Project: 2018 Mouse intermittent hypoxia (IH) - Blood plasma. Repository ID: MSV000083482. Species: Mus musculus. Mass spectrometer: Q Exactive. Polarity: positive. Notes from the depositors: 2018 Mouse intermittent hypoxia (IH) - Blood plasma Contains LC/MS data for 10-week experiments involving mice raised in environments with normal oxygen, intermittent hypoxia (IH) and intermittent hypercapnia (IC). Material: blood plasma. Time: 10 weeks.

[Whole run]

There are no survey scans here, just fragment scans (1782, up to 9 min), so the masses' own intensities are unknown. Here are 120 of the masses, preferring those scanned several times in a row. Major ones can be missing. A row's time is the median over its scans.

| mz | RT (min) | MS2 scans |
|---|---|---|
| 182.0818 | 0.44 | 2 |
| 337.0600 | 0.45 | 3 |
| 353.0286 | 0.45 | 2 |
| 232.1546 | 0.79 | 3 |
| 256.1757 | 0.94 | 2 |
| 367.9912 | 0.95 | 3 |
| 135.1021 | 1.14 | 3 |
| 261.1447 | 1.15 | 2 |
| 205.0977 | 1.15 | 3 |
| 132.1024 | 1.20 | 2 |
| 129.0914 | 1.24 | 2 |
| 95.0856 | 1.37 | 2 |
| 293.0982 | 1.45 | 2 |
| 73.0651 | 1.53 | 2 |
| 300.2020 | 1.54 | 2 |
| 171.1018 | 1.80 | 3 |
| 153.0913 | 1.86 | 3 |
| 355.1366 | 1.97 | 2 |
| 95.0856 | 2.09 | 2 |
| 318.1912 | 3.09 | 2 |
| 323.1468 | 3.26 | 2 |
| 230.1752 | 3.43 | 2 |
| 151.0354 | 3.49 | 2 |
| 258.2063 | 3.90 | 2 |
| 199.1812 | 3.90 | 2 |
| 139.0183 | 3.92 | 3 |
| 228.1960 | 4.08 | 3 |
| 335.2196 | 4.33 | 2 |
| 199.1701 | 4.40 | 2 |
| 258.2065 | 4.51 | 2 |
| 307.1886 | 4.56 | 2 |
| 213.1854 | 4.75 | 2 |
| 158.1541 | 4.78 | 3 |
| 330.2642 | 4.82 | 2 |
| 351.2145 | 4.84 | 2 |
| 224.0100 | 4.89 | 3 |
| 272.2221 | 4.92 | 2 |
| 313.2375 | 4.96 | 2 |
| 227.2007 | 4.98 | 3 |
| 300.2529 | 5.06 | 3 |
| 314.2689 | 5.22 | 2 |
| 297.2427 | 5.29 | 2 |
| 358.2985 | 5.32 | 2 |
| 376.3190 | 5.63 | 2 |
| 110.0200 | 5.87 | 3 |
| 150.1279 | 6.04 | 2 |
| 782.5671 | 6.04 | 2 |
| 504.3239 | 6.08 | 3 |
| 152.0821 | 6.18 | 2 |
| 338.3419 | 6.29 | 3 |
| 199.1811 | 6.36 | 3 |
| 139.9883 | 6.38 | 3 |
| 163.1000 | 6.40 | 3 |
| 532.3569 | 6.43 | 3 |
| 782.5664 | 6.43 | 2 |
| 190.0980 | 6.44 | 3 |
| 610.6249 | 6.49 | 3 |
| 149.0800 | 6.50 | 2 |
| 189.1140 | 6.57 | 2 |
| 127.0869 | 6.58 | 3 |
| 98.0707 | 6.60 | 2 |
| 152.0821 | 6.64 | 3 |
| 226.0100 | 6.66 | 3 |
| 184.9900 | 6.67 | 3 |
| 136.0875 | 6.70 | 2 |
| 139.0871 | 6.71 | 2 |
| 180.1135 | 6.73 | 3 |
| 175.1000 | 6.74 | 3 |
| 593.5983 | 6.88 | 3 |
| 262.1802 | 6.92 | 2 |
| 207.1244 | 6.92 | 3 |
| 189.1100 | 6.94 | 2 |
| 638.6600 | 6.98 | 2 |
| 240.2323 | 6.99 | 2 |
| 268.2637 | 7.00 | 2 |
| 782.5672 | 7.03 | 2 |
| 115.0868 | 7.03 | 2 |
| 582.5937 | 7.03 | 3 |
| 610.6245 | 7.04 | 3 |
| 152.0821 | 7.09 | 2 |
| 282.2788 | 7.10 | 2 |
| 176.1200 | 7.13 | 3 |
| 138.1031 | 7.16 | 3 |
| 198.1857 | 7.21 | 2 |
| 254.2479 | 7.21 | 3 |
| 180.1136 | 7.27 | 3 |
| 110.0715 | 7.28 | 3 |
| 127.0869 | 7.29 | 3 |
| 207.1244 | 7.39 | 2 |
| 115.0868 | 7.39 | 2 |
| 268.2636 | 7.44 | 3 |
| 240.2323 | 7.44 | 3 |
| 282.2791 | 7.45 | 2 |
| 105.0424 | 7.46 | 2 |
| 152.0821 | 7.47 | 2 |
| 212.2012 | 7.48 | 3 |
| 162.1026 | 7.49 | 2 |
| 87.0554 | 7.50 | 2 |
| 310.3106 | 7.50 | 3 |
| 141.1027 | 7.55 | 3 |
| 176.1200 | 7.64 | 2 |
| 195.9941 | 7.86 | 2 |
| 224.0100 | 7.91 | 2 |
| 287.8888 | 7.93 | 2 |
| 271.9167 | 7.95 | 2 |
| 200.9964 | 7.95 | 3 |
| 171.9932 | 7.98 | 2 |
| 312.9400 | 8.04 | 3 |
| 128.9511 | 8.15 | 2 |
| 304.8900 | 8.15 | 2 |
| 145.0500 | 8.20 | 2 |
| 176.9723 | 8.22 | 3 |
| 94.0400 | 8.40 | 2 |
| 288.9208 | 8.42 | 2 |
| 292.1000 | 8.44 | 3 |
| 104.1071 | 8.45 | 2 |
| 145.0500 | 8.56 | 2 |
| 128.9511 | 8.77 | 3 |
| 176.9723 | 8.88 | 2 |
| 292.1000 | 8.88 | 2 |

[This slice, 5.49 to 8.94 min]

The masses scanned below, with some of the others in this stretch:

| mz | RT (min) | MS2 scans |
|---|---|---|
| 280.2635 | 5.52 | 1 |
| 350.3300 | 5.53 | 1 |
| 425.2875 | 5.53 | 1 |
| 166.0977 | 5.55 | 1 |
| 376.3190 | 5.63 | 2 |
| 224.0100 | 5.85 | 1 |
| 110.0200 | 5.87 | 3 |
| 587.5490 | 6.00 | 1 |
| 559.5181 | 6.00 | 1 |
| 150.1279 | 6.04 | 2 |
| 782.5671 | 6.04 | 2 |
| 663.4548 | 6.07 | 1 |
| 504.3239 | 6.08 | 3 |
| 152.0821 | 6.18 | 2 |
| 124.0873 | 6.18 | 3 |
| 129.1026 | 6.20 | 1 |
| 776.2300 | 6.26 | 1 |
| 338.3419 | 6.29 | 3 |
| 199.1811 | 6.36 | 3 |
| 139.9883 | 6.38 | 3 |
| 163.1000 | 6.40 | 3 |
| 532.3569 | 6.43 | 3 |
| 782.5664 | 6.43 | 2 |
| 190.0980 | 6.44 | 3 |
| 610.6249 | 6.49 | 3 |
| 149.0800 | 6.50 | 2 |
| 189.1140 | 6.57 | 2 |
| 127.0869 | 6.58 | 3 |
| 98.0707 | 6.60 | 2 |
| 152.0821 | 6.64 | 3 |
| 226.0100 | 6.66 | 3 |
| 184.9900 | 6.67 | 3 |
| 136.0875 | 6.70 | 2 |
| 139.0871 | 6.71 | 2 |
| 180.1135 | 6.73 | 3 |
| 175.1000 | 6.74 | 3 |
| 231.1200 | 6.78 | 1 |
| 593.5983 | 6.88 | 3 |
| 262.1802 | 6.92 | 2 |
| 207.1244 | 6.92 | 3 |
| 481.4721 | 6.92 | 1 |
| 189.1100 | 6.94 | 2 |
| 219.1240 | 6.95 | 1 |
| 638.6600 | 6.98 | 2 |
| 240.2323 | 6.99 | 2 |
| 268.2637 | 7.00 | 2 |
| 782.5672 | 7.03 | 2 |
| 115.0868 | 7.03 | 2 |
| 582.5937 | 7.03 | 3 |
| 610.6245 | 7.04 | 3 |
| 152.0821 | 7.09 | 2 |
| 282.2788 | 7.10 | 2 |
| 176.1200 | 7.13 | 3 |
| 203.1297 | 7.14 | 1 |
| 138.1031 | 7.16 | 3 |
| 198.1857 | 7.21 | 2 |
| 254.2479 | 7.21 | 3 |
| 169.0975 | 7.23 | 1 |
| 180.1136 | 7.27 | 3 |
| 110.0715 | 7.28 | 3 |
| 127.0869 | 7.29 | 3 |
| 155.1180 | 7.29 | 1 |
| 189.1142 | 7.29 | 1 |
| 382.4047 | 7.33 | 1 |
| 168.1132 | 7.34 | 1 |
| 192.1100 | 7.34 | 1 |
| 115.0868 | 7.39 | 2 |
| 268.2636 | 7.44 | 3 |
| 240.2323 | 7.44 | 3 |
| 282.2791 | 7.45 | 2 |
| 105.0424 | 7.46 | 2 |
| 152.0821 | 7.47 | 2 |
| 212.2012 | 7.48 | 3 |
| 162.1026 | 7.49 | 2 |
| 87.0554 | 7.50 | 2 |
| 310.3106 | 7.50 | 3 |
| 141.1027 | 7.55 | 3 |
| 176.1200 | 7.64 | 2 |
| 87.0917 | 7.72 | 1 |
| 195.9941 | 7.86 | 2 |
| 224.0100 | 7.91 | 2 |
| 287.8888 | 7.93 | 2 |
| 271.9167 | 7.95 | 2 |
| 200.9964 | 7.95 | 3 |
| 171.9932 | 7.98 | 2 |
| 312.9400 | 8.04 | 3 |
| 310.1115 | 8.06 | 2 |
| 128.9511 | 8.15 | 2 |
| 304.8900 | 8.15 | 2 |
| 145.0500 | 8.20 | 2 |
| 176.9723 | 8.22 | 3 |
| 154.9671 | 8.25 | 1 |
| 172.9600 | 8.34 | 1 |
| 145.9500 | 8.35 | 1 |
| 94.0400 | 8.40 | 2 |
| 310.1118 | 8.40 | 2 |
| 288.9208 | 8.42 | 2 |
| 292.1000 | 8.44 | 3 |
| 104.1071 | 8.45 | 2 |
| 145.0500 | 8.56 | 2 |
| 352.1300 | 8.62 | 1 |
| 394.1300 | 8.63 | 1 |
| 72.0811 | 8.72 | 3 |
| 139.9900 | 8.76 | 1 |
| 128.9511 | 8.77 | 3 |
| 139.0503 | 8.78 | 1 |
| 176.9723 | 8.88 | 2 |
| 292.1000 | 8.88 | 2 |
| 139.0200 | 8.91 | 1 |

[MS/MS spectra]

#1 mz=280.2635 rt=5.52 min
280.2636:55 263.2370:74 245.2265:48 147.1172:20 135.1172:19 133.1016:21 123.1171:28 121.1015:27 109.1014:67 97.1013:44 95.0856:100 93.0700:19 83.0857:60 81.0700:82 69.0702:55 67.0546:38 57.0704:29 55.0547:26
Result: Tentatively the lipid FA 18:2 amide (C18H33NO, [M+H]+).
Fragment ions: m/z 55.0547 C4H7+; m/z 57.0704 C4H9+; m/z 67.0546 C5H7+; m/z 69.0702 C5H9+; m/z 81.0700 C6H9+; m/z 83.0857 C6H11+; m/z 93.0700 C7H9+; m/z 95.0856 C7H11+; m/z 97.1013 C7H13+; m/z 109.1014 C8H13+; m/z 121.1015 C9H13+; m/z 123.1171 C9H15+; m/z 133.1016 C10H13+; m/z 135.1172 C10H15+; m/z 147.1172 C11H15+; m/z 245.2265 C18H29+; m/z 263.2370 C18H31O+; m/z 280.2636 C18H34NO+ precursor

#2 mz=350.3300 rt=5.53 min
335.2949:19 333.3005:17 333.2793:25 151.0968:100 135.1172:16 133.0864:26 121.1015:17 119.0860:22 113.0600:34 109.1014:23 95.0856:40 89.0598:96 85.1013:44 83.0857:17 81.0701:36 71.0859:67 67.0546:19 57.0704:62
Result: By mass alone: 135.1172 C10H15+, 133.0864 C6H13O3+, 121.1015 C9H13+, 119.0860 C9H11+, 113.0600 C6H9O2+, 109.1014 C8H13+, 95.0856 C7H11+, 89.0598 C4H9O2+, 85.1013 C6H13+, 83.0857 C6H11+, 81.0701 C6H9+, 71.0859 C5H11+, 67.0546 C5H7+, 57.0704 C4H9+.

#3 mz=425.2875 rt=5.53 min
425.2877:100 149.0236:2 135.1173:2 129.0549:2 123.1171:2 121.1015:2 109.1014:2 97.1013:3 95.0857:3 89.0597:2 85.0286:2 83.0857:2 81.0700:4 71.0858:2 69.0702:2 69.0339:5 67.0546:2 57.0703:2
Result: C22H42NaO6+; most likely C22H42O6 as [M+Na]+. No structure assigned.
Fragment ions: m/z 57.0703 C4H9+; m/z 67.0546 C5H7+; m/z 69.0339 C4H5O+; m/z 69.0702 C5H9+; m/z 71.0858 C5H11+; m/z 81.0700 C6H9+; m/z 83.0857 C6H11+; m/z 85.0286 C4H5O2+; m/z 95.0857 C7H11+; m/z 97.1013 C7H13+; m/z 109.1014 C8H13+; m/z 121.1015 C9H13+; m/z 123.1171 C9H15+; m/z 129.0549 C6H9O3+; m/z 135.1173 C10H15+; m/z 425.2877 C22H42NaO6+ precursor

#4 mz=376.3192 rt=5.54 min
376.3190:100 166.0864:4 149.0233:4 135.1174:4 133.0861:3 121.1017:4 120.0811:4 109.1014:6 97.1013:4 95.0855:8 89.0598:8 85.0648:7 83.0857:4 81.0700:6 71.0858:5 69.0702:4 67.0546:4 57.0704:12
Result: Ion formula probably C22H43NNaO2+. This ion alone may not settle the call.
Fragment ions: m/z 57.0704 C4H9+; m/z 67.0546 C5H7+; m/z 69.0702 C5H9+; m/z 71.0858 C5H11+; m/z 81.0700 C6H9+; m/z 83.0857 C6H11+; m/z 85.0648 C5H9O+; m/z 95.0855 C7H11+; m/z 97.1013 C7H13+; m/z 109.1014 C8H13+; m/z 120.0811 C8H10N+; m/z 121.1017 C9H13+; m/z 135.1174 C10H15+; m/z 376.3190 C22H43NNaO2+ precursor

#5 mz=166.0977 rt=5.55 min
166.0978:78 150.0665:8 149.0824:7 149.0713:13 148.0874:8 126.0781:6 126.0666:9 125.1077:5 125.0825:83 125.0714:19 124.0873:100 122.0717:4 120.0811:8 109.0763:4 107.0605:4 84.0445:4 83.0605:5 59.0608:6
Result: C8H12N3O+; most likely C8H11N3O as [M+H]+. No structure assigned.
Fragment ions: m/z 59.0608 C2H7N2+; m/z 83.0605 C4H7N2+; m/z 84.0445 C4H6NO+; m/z 107.0605 C6H7N2+; m/z 124.0873 C6H10N3+; m/z 125.0714 C6H9N2O+; m/z 126.0666 C5H8N3O+; m/z 148.0874 C8H10N3+; m/z 149.0713 C8H9N2O+; m/z 150.0665 C7H8N3O+; m/z 166.0978 C8H12N3O+ precursor
Candidates for C8H11N3O [M+H]+, with the chance of each: N-(2,5-dimethylpyrimidin-4-yl)acetamide, CC(=O)Nc1nc(C)ncc1C (in silico), p=0.09; CC(=O)Nc1cnc(C)nc1C (in silico), p=0.04; CC(=O)Nc1nc(C)cnc1C (in silico), p=0.04; something else, p=0.83

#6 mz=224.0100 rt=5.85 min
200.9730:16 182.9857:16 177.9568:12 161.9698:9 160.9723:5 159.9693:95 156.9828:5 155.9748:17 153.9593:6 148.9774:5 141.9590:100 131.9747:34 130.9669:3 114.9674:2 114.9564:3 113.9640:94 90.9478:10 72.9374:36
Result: Reads as inorganic or metal-containing ion.

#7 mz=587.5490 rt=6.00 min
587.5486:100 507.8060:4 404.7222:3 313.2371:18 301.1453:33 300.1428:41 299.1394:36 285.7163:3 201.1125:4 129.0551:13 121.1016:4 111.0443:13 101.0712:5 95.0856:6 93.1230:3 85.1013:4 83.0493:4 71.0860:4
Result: Ion formula probably C36H72N2NaO2+. This ion alone may not settle the call.

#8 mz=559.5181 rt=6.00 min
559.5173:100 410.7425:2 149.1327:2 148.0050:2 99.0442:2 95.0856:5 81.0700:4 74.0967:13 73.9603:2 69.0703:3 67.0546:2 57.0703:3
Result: By mass alone: 149.1327 C11H17+, 99.0442 C5H7O2+, 95.0856 C7H11+, 81.0700 C6H9+, 74.0967 C4H12N+, 69.0703 C5H9+, 67.0546 C5H7+, 57.0703 C4H9+. Candidate ion formulas, none certain: C36H67N2O2+ 0.34.

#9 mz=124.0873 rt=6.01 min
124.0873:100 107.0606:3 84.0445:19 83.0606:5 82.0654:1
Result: Ion formula C6H10N3+; adduct and structure open.

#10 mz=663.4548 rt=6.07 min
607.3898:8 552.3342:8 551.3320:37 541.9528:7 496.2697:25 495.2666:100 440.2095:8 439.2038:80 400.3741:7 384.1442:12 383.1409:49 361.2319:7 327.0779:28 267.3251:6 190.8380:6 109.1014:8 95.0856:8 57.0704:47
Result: [M+H]+ of C42H63O4P; best candidate, uncertain: Tris(2,4-di-tert-butylphenyl)phosphate, CC(C)(C)c1ccc(OP(=O)(Oc2ccc(C(C)(C)C)cc2C(C)(C)C)Oc2ccc(C(C)(C)C)cc2C(C)(C)C)c(C(C)(C)C)c1. Class: Organic phosphoric acids and derivatives.
Fragment ions: m/z 57.0704 C4H9+; m/z 95.0856 C7H11+; m/z 109.1014 C8H13+; m/z 327.0779 C18H16O4P+; m/z 383.1409 C22H24O4P+; m/z 439.2038 C26H32O4P+; m/z 495.2666 C30H40O4P+; m/z 551.3320 C34H48O4P+; m/z 607.3898 C38H56O4P+
Candidates for C42H63O4P [M+H]+, with the chance of each: Tris(2,4-di-tert-butylphenyl)phosphate, CC(C)(C)c1ccc(OP(=O)(Oc2ccc(C(C)(C)C)cc2C(C)(C)C)Oc2ccc(C(C)(C)C)cc2C(C)(C)C)c(C(C)(C)C)c1, p=0.52; something else, p=0.48

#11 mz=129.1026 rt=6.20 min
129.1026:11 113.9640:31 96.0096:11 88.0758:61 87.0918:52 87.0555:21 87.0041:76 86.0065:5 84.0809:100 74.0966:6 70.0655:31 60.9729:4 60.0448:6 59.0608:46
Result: Ion formula probably C6H13N2O+.
Fragment ions: m/z 59.0608 C2H7N2+; m/z 60.0448 C2H6NO+; m/z 70.0655 C4H8N+; m/z 74.0966 C4H12N+; m/z 84.0809 C5H10N+; m/z 87.0555 C3H7N2O+; m/z 87.0918 C4H11N2+; m/z 88.0758 C4H10NO+; m/z 129.1026 C6H13N2O+ precursor

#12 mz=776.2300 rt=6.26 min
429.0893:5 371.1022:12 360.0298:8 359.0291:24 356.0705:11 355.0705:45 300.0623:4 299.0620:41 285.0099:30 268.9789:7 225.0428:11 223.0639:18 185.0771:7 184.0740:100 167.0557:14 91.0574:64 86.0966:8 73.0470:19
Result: Reads as siloxane background ion.

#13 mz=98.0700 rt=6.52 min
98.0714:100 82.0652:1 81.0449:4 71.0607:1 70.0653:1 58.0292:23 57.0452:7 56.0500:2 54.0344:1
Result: Ion formula C4H8N3+; adduct and structure open.

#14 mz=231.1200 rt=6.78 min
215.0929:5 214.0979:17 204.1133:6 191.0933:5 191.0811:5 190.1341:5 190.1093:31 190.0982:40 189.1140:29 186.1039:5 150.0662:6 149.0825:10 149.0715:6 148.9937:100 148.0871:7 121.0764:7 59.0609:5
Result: By mass alone: 149.0825 C7H9N4+, 148.0871 C8H10N3+.

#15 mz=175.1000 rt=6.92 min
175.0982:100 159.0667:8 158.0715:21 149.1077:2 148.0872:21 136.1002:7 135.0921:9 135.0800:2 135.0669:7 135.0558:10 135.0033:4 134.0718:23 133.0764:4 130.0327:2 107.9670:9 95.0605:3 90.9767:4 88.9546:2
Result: Ion formula C9H11N4+; adduct and structure open.
Fragment ions: m/z 95.0605 C5H7N2+; m/z 133.0764 C8H9N2+; m/z 134.0718 C7H8N3+; m/z 135.0669 C6H7N4+; m/z 135.0921 C8H11N2+; m/z 148.0872 C8H10N3+; m/z 158.0715 C9H8N3+; m/z 159.0667 C8H7N4+; m/z 175.0982 C9H11N4+ precursor

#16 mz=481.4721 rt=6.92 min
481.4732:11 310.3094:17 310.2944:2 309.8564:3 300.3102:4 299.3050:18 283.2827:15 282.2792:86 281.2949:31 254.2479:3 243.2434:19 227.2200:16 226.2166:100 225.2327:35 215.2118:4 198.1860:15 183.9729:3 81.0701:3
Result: C30H61N2O2+; most likely C30H60N2O2 as [M+H]+. No structure assigned.
Fragment ions: m/z 198.1860 C12H24NO+; m/z 225.2327 C14H29N2+; m/z 226.2166 C14H28NO+; m/z 243.2434 C14H31N2O+; m/z 281.2949 C18H37N2+; m/z 282.2792 C18H36NO+; m/z 299.3050 C18H39N2O+; m/z 481.4732 C30H61N2O2+ precursor
Candidates for C30H60N2O2 [M+H]+, with the chance of each: CCCCCCCCCCCCCCCC(=O)NCCNC(=O)CCCCCCCCCCC (in silico), p=0.18; something else, p=0.82

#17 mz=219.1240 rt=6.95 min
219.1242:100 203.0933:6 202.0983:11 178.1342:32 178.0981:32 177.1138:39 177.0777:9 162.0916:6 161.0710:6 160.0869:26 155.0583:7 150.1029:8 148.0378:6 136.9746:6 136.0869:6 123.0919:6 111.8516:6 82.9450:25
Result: Ion formula C11H15N4O+; adduct and structure open.
Fragment ions: m/z 123.0919 C7H11N2+; m/z 136.0869 C7H10N3+; m/z 148.0378 C6H4N4O+•; m/z 150.1029 C8H12N3+; m/z 160.0869 C9H10N3+; m/z 161.0710 C9H9N2O+; m/z 177.0777 C8H9N4O+; m/z 178.0981 C9H12N3O+; m/z 202.0983 C11H12N3O+; m/z 203.0933 C10H11N4O+; m/z 219.1242 C11H15N4O+ precursor

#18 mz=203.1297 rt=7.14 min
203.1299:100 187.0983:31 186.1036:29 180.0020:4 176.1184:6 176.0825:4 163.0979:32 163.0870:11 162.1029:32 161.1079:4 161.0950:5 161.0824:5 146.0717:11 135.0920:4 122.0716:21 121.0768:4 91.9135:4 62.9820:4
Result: Ion formula C11H15N4+; adduct and structure open.
Fragment ions: m/z 121.0768 C7H9N2+; m/z 122.0716 C6H8N3+; m/z 135.0920 C8H11N2+; m/z 146.0717 C8H8N3+; m/z 161.0824 C8H9N4+; m/z 161.0950 C9H11N3+•; m/z 161.1079 C10H13N2+; m/z 162.1029 C9H12N3+; m/z 163.0979 C8H11N4+; m/z 176.1184 C10H14N3+; m/z 186.1036 C11H12N3+; m/z 187.0983 C10H11N4+; m/z 203.1299 C11H15N4+ precursor

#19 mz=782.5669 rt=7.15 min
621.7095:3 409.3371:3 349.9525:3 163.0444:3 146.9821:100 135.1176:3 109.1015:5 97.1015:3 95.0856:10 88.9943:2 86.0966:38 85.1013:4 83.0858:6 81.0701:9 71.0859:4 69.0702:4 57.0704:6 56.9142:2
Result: Ion formula probably C42H82NNaO8P+.
Fragment ions: m/z 57.0704 C4H9+; m/z 69.0702 C5H9+; m/z 81.0701 C6H9+; m/z 83.0858 C6H11+; m/z 86.0966 C5H12N+; m/z 95.0856 C7H11+; m/z 109.1015 C8H13+; m/z 146.9821 C2H5NaO4P+

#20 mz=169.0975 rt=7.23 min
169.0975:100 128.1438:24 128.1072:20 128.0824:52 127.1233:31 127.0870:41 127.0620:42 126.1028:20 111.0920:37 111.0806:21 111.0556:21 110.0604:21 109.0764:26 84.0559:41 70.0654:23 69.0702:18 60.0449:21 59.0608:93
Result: Ion formula C8H13N2O2+; adduct and structure open.
Fragment ions: m/z 59.0608 C2H7N2+; m/z 60.0449 C2H6NO+; m/z 69.0702 C5H9+; m/z 70.0654 C4H8N+; m/z 109.0764 C6H9N2+; m/z 110.0604 C6H8NO+; m/z 111.0556 C5H7N2O+; m/z 111.0806 C7H11O+; m/z 111.0920 C6H11N2+; m/z 127.0870 C6H11N2O+; m/z 169.0975 C8H13N2O2+ precursor

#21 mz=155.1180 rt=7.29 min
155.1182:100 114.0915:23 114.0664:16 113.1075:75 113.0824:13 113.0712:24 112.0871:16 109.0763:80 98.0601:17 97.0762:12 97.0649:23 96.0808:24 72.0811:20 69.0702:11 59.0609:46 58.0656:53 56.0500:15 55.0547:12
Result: C8H15N2O+; most likely C8H14N2O as [M+H]+. No structure assigned.
Fragment ions: m/z 55.0547 C4H7+; m/z 56.0500 C3H6N+; m/z 58.0656 C3H8N+; m/z 59.0609 C2H7N2+; m/z 69.0702 C5H9+; m/z 72.0811 C4H10N+; m/z 96.0808 C6H10N+; m/z 97.0649 C6H9O+; m/z 97.0762 C5H9N2+; m/z 98.0601 C5H8NO+; m/z 109.0763 C6H9N2+; m/z 113.0712 C5H9N2O+; m/z 113.1075 C6H13N2+; m/z 114.0915 C6H12NO+; m/z 155.1182 C8H15N2O+ precursor

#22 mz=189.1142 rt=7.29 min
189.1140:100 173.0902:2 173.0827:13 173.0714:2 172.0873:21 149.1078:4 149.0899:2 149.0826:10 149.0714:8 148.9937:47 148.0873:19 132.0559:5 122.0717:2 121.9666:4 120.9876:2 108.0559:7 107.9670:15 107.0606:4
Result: Ion formula probably C10H13N4+. The call may need more than this one scan.
Fragment ions: m/z 107.0606 C6H7N2+; m/z 108.0559 C5H6N3+; m/z 132.0559 C7H6N3+; m/z 148.0873 C8H10N3+; m/z 149.0826 C7H9N4+; m/z 149.1078 C9H13N2+; m/z 172.0873 C10H10N3+; m/z 173.0827 C9H9N4+; m/z 189.1140 C10H13N4+ precursor

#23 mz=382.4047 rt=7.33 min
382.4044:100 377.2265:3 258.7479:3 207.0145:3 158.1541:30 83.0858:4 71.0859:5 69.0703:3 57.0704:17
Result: C25H52NO+; most likely C25H51NO as [M+H]+. No structure assigned.
Fragment ions: m/z 57.0704 C4H9+; m/z 69.0703 C5H9+; m/z 71.0859 C5H11+; m/z 83.0858 C6H11+; m/z 158.1541 C9H20NO+; m/z 382.4044 C25H52NO+ precursor

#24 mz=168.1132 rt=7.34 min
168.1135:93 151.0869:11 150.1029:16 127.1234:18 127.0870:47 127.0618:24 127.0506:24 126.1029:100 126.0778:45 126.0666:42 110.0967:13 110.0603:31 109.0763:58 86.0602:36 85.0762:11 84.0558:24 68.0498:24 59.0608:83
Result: Ion formula C8H14N3O+; adduct and structure open.
Fragment ions: m/z 59.0608 C2H7N2+; m/z 68.0498 C4H6N+; m/z 84.0558 C3H6N3+; m/z 85.0762 C4H9N2+; m/z 86.0602 C4H8NO+; m/z 109.0763 C6H9N2+; m/z 110.0603 C6H8NO+; m/z 110.0967 C7H12N+; m/z 126.0666 C5H8N3O+; m/z 126.1029 C6H12N3+; m/z 127.0870 C6H11N2O+; m/z 150.1029 C8H12N3+; m/z 151.0869 C8H11N2O+; m/z 168.1135 C8H14N3O+ precursor

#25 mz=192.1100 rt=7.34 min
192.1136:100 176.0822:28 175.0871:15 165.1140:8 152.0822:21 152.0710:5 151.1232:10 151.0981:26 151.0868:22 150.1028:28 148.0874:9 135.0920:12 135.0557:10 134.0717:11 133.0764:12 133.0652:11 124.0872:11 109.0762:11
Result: By mass alone: 124.0872 C6H10N3+, 109.0762 C6H9N2+.

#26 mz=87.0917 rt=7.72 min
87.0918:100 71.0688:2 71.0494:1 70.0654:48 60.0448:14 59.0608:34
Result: C4H11N2+; most likely C4H10N2 as [M+H]+. No structure assigned.
Fragment ions: m/z 59.0608 C2H7N2+; m/z 70.0654 C4H8N+; m/z 87.0918 C4H11N2+ precursor
Candidates for C4H10N2 [M+H]+, with the chance of each: Piperazine, C1CNCCN1, p=0.40; 2-methylazetidin-2-amine, CC1(N)CCN1, p=0.05; pyrrolidin-3-amine, NC1CCNC1, p=0.04; something else, p=0.51

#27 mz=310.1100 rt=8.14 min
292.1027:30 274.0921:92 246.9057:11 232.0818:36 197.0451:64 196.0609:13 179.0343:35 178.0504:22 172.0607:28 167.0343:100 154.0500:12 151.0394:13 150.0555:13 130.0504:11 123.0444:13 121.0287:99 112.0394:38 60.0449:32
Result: By mass alone: 154.0500 C7H8NO3+, 130.0504 C5H8NO3+, 123.0444 C7H7O2+, 112.0394 C5H6NO2+, 60.0449 C2H6NO+.

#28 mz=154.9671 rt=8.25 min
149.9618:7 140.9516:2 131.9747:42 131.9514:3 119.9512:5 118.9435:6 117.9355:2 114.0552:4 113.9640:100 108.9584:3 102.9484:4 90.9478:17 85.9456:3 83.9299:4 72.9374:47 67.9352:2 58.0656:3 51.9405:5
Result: Reads as inorganic or metal-containing ion.

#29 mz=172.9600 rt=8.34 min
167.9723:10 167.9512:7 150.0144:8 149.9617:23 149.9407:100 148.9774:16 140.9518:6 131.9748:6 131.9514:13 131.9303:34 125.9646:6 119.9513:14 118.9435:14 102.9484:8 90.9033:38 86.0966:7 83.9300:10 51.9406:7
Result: Reads as inorganic or metal-containing ion.

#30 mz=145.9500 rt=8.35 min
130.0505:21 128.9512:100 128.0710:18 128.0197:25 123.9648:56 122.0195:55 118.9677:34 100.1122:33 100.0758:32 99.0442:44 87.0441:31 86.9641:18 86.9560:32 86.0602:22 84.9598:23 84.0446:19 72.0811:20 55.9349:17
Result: Not annotated.

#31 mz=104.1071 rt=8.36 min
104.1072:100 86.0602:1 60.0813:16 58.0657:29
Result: [M]+ of C5H14NO: Choline, C[N+](C)(C)CCO. Class: Organonitrogen compounds.
Fragment ions: m/z 58.0657 C3H8N+ dimethyliminium; m/z 60.0813 C3H10N+ protonated trimethylamine; m/z 104.1072 C5H14NO+ precursor
Candidates for C5H14NO [M]+, with the chance of each: Choline, C[N+](C)(C)CCO, p=0.91; something else, p=0.09

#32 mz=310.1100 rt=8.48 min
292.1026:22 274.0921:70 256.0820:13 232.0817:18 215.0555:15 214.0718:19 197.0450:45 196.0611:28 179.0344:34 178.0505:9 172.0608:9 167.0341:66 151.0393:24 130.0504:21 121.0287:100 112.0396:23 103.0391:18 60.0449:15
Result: By mass alone: 130.0504 C5H8NO3+, 112.0396 C5H6NO2+, 103.0391 C4H7O3+, 60.0449 C2H6NO+.

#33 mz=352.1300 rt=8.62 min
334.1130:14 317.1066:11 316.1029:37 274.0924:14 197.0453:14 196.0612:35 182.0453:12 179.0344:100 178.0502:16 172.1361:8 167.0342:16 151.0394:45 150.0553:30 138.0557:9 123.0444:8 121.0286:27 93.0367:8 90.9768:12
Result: By mass alone: 138.0557 C7H8NO2+, 123.0444 C7H7O2+.

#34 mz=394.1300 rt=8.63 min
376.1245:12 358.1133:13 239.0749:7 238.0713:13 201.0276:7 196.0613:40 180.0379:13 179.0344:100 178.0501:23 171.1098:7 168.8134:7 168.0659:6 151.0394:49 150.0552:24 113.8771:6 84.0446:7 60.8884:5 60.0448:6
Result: By mass alone: 168.0659 C8H10NO3+, 84.0446 C4H6NO+, 60.0448 C2H6NO+. Candidate ion formulas, none certain: C22H20NO6+ 0.14.

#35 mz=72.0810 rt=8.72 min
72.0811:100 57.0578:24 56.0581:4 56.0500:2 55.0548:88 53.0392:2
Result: Ion formula C4H10N+; adduct and structure open.
Fragment ions: m/z 55.0548 C4H7+; m/z 72.0811 C4H10N+ precursor

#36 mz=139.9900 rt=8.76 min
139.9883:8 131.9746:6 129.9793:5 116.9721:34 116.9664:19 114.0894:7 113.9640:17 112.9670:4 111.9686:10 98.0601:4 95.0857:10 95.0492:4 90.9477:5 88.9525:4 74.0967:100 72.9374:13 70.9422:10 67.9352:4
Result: Reads as inorganic or metal-containing ion.

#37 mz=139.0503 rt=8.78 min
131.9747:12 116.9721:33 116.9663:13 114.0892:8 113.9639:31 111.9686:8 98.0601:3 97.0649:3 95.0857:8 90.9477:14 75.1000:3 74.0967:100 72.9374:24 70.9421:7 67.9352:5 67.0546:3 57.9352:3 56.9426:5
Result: Ion formula probably C6H7N2O2+. The call may need more than this one scan. Some main peaks are unassigned, so the spectrum may be mixed.

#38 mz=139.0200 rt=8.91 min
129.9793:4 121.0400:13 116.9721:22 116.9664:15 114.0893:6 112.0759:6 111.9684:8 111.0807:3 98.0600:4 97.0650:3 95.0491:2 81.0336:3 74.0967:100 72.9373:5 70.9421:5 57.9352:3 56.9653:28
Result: Not annotated.

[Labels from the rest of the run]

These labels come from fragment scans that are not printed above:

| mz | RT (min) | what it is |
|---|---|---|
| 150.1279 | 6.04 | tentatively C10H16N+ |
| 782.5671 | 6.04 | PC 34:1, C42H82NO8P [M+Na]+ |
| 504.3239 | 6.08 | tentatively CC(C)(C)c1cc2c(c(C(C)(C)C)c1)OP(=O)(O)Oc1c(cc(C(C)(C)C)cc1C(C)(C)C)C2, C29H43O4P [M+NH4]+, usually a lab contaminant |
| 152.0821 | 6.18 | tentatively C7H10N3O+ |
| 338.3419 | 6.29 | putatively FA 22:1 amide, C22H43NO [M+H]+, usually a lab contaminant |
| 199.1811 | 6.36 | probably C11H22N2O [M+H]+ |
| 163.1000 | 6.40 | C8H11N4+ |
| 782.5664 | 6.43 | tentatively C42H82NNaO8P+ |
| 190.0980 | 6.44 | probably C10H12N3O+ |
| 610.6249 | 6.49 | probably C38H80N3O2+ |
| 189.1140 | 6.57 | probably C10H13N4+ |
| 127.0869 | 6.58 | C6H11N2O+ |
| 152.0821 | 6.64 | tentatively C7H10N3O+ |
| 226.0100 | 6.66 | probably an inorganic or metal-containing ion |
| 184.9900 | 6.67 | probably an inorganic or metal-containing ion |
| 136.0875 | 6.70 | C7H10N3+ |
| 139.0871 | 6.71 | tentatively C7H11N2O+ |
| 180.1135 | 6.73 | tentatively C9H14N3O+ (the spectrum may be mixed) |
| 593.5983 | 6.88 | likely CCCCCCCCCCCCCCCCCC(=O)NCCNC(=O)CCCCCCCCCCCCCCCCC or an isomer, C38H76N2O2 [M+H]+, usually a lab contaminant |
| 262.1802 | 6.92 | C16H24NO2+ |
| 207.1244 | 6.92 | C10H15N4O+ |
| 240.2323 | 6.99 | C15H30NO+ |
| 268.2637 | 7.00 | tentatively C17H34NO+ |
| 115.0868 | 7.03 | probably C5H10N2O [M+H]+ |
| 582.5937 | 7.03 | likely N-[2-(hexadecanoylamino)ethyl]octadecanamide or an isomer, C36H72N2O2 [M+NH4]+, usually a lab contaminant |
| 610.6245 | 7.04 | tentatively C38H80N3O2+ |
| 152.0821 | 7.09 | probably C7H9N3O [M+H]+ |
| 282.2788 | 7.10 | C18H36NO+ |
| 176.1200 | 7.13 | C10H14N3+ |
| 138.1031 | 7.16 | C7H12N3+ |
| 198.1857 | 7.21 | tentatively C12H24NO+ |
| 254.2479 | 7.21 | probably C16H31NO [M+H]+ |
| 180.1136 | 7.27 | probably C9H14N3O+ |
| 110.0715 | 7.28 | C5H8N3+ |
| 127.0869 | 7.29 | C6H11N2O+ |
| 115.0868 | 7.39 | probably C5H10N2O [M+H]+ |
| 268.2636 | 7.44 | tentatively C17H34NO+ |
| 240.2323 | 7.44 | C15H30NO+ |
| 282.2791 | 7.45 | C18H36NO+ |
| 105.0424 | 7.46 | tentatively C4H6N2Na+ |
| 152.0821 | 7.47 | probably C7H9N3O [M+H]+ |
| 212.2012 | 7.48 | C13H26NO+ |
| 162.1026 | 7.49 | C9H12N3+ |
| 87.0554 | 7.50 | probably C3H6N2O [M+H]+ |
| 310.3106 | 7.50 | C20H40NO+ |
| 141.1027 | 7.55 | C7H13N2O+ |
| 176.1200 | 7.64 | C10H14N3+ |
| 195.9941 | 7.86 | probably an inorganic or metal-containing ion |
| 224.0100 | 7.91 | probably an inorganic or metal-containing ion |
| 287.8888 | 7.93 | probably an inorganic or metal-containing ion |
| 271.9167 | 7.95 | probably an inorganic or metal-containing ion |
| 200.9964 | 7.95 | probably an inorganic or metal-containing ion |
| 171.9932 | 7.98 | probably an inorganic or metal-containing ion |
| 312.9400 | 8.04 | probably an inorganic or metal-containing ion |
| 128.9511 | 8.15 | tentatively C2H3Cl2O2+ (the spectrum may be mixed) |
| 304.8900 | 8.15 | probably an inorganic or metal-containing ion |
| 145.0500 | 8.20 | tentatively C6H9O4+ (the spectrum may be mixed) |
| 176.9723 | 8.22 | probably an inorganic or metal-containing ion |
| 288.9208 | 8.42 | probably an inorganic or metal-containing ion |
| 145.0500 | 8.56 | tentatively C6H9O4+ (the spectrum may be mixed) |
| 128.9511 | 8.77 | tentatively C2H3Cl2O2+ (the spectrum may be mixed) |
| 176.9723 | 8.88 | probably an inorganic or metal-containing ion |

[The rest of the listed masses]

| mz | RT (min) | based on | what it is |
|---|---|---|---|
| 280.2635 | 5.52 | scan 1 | tentatively FA 18:2 amide, C18H33NO [M+H]+ |
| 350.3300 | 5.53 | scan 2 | unknown |
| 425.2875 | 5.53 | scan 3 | probably C22H42O6 [M+Na]+ |
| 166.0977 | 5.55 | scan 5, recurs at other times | probably C8H11N3O [M+H]+ (perhaps background, or a peak's tail) |
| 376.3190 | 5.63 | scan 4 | tentatively C22H43NNaO2+ |
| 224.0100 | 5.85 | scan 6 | probably an inorganic or metal-containing ion |
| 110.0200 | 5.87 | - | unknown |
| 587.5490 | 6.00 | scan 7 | tentatively C36H72N2NaO2+ |
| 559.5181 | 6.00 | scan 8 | unknown |
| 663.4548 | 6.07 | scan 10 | tentatively Tris(2,4-di-tert-butylphenyl)phosphate, C42H63O4P [M+H]+, usually a lab contaminant |
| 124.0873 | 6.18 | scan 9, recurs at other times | probably C6H10N3+ (perhaps background, or a peak's tail) |
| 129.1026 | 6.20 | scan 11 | tentatively C6H13N2O+ |
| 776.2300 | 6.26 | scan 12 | probably a siloxane background ion |
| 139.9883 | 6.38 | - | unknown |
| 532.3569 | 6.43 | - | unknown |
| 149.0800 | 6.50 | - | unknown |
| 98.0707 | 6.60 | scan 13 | probably C4H8N3+ |
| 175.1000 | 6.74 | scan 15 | C9H11N4+ |
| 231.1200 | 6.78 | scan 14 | unknown |
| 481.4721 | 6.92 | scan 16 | probably C30H60N2O2 [M+H]+ |
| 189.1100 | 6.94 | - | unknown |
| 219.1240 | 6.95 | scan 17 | C11H15N4O+ |
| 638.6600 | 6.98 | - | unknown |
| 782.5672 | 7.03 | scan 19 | tentatively C42H82NNaO8P+ |
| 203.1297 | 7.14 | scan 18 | C11H15N4+ |
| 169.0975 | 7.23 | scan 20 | C8H13N2O2+ |
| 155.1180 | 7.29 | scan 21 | probably C8H14N2O [M+H]+ |
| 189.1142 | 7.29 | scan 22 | tentatively C10H13N4+ |
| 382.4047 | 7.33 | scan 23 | probably C25H51NO [M+H]+ |
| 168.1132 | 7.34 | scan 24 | C8H14N3O+ |
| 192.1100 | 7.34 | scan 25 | unknown |
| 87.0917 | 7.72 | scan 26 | probably C4H10N2 [M+H]+ |
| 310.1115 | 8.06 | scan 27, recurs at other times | unknown (perhaps background, or a peak's tail) |
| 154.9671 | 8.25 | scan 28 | probably an inorganic or metal-containing ion |
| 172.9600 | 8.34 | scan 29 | probably an inorganic or metal-containing ion |
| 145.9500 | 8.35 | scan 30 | unknown |
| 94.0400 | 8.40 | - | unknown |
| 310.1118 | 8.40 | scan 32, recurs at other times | unknown (perhaps background, or a peak's tail) |
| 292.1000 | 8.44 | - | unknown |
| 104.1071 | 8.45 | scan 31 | Choline, C5H14NO [M]+ |
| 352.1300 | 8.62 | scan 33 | unknown |
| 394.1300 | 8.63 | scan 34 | unknown |
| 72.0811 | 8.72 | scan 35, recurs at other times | C4H10N+ (perhaps background, or a peak's tail) |
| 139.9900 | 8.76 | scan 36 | probably an inorganic or metal-containing ion |
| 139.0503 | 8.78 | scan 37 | tentatively C6H7N2O2+ (the spectrum may be mixed) |
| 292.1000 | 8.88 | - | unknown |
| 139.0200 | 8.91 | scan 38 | unknown |